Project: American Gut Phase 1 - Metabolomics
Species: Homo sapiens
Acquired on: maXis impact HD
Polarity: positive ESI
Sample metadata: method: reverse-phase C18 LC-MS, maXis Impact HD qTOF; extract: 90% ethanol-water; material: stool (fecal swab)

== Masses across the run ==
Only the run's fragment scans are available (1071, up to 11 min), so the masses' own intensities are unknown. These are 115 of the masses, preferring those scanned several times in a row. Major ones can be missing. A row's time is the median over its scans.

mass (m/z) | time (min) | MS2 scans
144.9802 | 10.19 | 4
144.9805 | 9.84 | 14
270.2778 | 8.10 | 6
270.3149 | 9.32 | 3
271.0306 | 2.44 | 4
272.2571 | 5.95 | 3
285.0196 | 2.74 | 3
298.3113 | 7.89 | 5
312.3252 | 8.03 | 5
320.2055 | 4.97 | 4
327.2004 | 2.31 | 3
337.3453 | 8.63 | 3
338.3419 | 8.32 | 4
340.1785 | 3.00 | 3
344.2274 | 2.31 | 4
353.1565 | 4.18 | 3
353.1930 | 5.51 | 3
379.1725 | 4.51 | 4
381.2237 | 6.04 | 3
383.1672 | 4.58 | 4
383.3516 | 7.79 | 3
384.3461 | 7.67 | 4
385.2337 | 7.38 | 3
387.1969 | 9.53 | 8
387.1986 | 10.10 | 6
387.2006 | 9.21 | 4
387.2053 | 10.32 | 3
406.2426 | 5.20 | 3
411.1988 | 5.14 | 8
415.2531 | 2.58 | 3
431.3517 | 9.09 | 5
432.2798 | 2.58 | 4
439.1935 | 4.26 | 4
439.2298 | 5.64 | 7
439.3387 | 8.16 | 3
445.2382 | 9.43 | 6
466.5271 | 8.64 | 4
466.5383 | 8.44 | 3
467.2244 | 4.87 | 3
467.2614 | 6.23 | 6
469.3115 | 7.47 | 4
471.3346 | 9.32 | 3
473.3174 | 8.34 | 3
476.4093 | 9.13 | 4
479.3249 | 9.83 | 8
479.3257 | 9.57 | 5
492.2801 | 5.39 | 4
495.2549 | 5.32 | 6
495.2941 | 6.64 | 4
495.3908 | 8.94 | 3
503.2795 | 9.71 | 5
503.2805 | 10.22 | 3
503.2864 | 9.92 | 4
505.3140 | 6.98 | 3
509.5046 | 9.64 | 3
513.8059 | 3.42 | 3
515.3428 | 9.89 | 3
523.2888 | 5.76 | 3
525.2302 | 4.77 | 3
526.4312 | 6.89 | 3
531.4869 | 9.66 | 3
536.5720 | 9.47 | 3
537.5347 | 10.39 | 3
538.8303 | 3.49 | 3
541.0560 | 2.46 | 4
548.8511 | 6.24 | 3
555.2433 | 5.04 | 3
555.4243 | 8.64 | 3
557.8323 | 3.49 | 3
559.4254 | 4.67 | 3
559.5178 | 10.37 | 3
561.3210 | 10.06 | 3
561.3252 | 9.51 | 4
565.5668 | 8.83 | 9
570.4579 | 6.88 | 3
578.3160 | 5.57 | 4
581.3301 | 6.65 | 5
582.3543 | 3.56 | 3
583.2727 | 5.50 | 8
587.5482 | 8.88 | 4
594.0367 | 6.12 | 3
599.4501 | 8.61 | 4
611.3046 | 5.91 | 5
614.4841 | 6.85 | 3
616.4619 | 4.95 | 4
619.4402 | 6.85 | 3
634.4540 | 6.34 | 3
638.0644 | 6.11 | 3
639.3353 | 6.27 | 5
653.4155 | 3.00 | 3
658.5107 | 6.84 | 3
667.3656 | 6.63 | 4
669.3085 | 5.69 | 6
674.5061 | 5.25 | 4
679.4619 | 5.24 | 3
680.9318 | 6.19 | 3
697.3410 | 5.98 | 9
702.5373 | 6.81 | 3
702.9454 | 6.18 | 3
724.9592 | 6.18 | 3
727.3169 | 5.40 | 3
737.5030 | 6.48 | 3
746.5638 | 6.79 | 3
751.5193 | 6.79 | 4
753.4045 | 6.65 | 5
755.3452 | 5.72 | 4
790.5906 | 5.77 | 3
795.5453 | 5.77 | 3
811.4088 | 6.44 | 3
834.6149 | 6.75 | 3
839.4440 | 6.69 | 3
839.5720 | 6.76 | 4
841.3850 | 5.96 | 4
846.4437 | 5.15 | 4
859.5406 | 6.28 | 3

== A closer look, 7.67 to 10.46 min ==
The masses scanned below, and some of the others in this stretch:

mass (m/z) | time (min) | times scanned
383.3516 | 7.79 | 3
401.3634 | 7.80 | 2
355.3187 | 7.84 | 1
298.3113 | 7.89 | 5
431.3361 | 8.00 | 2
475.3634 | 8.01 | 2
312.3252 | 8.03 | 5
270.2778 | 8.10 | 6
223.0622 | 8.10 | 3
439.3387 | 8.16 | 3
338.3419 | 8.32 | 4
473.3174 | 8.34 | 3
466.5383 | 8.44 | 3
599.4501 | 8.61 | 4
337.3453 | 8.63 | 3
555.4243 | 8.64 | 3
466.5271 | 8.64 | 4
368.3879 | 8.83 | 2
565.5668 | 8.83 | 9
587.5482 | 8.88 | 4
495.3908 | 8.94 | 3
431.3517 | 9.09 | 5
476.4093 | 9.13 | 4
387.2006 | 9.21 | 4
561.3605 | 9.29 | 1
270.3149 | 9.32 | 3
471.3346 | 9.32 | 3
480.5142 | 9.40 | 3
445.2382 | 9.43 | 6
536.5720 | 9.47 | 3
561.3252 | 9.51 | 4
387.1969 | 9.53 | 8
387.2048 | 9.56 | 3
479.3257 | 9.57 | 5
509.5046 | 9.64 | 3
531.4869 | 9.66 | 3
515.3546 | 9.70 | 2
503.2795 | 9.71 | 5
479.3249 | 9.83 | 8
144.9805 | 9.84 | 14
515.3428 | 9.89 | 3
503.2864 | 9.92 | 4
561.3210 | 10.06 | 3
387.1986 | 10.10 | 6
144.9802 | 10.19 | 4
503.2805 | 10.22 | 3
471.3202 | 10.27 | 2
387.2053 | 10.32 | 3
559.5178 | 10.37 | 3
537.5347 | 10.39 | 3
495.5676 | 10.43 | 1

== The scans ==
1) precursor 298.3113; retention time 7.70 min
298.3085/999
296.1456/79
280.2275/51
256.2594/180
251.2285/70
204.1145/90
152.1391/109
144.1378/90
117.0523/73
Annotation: Best ion formula, uncertain: C19H40NO+.

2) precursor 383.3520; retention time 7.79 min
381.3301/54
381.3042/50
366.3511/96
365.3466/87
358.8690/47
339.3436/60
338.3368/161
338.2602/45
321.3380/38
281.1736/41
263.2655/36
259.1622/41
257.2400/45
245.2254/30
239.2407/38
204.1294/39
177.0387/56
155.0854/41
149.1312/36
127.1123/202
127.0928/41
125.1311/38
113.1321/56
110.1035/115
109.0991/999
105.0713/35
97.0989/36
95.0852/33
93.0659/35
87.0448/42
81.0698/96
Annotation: Composition C24H47O3+; not identified further. A better scan would help confirm this. Much of the strong signal is not assigned to this ion.

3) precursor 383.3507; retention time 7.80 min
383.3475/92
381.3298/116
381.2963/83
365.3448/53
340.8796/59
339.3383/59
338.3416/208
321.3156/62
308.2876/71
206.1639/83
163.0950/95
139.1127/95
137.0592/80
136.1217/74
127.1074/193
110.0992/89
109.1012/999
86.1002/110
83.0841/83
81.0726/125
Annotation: Composition C24H47O3+; not identified further. A better scan would help confirm this. (p = 0.95)

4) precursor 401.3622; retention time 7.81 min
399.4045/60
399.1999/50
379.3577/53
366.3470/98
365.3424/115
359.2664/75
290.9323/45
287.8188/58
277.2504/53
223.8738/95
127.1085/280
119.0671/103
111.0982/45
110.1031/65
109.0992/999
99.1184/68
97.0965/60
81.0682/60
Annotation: Composition C24H49O4+; not identified further. This ion alone may not settle the call. Much of the strong signal is not assigned to this ion.

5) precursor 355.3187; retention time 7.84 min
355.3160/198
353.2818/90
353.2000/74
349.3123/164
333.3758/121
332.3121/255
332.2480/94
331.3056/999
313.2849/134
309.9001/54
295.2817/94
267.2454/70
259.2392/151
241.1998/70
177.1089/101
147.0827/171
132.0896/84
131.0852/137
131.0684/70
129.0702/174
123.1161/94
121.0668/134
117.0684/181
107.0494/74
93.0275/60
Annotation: By mass alone: 131.0852 C10H11+, 129.0702 C10H9+, 123.1161 C9H15+, 107.0494 C7H7O+.

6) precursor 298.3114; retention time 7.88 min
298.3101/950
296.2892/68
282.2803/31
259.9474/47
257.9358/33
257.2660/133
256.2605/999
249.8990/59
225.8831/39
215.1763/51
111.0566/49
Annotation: Composition C19H40NO+; not identified further. A better scan would help confirm this. Much of the strong signal is not assigned to this ion.

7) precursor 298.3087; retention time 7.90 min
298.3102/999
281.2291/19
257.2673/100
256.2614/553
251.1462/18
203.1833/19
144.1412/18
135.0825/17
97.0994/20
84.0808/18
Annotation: Mass differences fit C3H6 to 256.2614. Ion C19H40NO+, likely [M+H]+ of C19H39NO; structure open. A better scan would help confirm this. (p = 0.84)

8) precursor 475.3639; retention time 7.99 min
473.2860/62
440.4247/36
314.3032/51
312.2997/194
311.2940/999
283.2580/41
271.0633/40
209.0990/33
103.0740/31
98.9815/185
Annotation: Best ion formula, uncertain: C26H51O7+. A better scan would help confirm this. (p = 0.89)

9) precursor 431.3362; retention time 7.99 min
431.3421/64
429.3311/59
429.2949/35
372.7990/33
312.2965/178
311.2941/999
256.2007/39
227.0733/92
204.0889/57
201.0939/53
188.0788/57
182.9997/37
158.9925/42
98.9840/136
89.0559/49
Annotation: Ion C24H47O6+, likely [M+H]+ of C24H46O6; structure open. (p = 0.79).
Possible structures for C24H46O6 [M+H]+ (probability):
2-[2-(2-octadecanoyloxyethoxy)ethoxy]acetic acid, CCCCCCCCCCCCCCCCCC(=O)OCCOCCOCC(=O)O, p=0.48
Sorbitan stearate, CCCCCCCCCCCCCCCCCC(=O)OCC(O)C1OCC(O)C1O, p=0.05
not listed, p=0.47

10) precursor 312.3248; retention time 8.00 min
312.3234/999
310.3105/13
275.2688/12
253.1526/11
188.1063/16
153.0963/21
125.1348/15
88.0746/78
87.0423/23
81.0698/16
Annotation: Composition C20H42NO+; not identified further. A better scan would help confirm this.

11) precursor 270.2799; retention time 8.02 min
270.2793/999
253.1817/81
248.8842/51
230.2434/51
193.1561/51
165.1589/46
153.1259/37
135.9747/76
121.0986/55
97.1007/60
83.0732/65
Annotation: Best ion formula, uncertain: C17H36NO+. A better scan would help confirm this.

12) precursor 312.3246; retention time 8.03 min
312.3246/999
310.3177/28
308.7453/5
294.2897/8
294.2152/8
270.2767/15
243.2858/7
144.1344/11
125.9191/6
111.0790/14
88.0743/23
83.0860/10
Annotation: Mass differences fit C3H6 to 270.2767. Composition C20H42NO+; not identified further. A better scan would help confirm this.

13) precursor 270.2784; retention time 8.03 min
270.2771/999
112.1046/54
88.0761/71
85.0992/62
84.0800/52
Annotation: Ion C17H36NO+, likely [M+H]+ of C17H35NO; structure open. (p = 0.79).
Possible structures for C17H35NO [M+H]+ (probability):
Capsi-amide, CC(=O)NCCCCCCCCCCCCC(C)C, p=0.44
4-tridecylmorpholine, CCCCCCCCCCCCCN1CCOCC1, p=0.05
3-[4-(2-ethyl-3-methylhexyl)piperidin-1-yl]propan-1-ol, CCCC(C)C(CC)CC1CCN(CCCO)CC1, p=0.05
not listed, p=0.46

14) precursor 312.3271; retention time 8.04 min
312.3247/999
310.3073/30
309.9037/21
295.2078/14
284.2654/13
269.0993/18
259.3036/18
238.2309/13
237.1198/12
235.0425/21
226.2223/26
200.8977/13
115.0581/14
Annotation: Best ion formula, uncertain: C20H42NO+. A better scan would help confirm this.

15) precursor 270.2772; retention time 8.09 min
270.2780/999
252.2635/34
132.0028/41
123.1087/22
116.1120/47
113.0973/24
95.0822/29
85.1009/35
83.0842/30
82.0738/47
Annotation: Best ion formula, uncertain: C17H36NO+. A better scan would help confirm this.

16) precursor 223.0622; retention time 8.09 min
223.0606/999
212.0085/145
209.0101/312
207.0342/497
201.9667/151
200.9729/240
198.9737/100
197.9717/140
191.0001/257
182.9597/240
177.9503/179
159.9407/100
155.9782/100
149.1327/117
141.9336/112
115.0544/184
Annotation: Likely siloxane background ion. A better scan would help confirm this. (p = 0.93)

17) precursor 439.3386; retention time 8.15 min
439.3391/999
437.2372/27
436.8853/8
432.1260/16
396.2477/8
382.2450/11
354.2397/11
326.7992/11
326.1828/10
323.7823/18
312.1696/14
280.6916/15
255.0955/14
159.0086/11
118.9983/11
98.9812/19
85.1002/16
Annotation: Best ion formula, uncertain: C24H48NaO5+. This ion alone may not settle the call.

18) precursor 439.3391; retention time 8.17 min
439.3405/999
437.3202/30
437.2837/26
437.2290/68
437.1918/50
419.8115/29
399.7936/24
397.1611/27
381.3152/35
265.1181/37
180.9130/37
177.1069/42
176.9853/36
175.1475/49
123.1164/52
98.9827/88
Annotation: Composition C24H48NaO5+; not identified further. This ion alone may not settle the call.

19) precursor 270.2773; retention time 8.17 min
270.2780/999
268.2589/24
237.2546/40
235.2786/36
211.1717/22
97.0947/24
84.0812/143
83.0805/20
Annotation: Best ion formula, uncertain: C17H36NO+. A better scan would help confirm this.

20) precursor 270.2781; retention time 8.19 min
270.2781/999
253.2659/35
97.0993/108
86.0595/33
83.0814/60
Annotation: Composition C17H36NO+; not identified further. A better scan would help confirm this.

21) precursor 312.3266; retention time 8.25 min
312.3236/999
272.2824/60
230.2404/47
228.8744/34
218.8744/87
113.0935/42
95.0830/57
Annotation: Best ion formula, uncertain: C20H42NO+. A better scan would help confirm this.

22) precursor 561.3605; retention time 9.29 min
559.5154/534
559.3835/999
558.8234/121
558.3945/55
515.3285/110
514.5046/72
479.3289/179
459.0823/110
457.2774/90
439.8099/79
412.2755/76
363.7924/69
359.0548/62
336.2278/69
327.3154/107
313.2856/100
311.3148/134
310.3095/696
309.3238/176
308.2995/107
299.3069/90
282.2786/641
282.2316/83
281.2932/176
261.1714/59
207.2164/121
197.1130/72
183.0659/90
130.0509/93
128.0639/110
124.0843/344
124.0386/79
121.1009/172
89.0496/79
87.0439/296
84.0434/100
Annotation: By mass alone: 121.1009 C9H13+, 87.0439 C4H7O2+, 84.0434 C4H6NO+.

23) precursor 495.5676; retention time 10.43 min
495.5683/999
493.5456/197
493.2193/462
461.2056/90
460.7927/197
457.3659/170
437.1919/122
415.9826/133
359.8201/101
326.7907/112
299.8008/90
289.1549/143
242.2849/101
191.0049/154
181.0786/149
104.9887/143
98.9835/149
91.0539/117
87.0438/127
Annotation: By mass alone: 91.0539 C7H7+, 87.0438 C4H7O2+. Possible markers: 91.0539 (benzyl or tropylium).

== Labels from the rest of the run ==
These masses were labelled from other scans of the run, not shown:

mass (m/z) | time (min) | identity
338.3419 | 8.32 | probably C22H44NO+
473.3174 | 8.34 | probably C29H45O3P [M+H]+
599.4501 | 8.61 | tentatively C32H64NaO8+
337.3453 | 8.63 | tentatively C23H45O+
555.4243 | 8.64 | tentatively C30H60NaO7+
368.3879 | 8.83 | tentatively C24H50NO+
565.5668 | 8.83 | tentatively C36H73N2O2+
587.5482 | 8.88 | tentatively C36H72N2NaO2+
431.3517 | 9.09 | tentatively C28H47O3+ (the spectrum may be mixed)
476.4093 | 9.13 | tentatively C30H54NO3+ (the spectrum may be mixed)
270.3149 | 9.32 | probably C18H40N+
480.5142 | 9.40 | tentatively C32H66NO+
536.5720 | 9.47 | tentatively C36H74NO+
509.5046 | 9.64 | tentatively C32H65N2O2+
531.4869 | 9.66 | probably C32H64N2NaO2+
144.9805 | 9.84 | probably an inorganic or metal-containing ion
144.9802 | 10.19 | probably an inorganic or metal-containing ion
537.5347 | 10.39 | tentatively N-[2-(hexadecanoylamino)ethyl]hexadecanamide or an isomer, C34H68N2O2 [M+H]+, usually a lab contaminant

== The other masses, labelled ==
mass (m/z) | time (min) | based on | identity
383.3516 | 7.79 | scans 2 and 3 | probably C24H47O3+ (the spectrum may be mixed)
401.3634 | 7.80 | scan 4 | probably C24H49O4+ (the spectrum may be mixed)
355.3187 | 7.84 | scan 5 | no label
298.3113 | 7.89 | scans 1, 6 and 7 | probably C19H39NO [M+H]+
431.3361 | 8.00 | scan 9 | probably C24H46O6 [M+H]+
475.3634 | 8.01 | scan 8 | tentatively C26H51O7+
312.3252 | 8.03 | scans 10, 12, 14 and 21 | probably C20H42NO+
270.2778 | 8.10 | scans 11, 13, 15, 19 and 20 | probably C17H35NO [M+H]+
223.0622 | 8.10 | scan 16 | probably a siloxane background ion
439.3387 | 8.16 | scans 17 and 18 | tentatively C24H48NaO5+
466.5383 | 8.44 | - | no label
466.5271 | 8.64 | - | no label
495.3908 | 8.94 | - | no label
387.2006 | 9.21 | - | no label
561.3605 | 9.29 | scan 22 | no label
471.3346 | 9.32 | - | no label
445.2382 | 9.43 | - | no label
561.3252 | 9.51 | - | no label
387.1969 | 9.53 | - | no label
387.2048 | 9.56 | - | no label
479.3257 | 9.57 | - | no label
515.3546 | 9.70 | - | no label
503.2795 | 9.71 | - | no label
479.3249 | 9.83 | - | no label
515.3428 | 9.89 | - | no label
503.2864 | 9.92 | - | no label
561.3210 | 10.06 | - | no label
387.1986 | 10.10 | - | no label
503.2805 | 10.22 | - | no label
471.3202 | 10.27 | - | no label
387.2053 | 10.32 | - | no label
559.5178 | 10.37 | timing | probably [M+Na]+ of the molecule that gives 537.5347 (tentatively N-[2-(hexadecanoylamino)ethyl]hexadecanamide or an isomer), usually a lab contaminant
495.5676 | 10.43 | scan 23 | no label

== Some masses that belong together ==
- At 10.39 min, 2 masses probably come from one molecule, tentatively N-[2-(hexadecanoylamino)ethyl]hexadecanamide or an isomer (C34H68N2O2), usually a lab contaminant: 537.5347 [M+H]+ and 559.5178 [M+Na]+.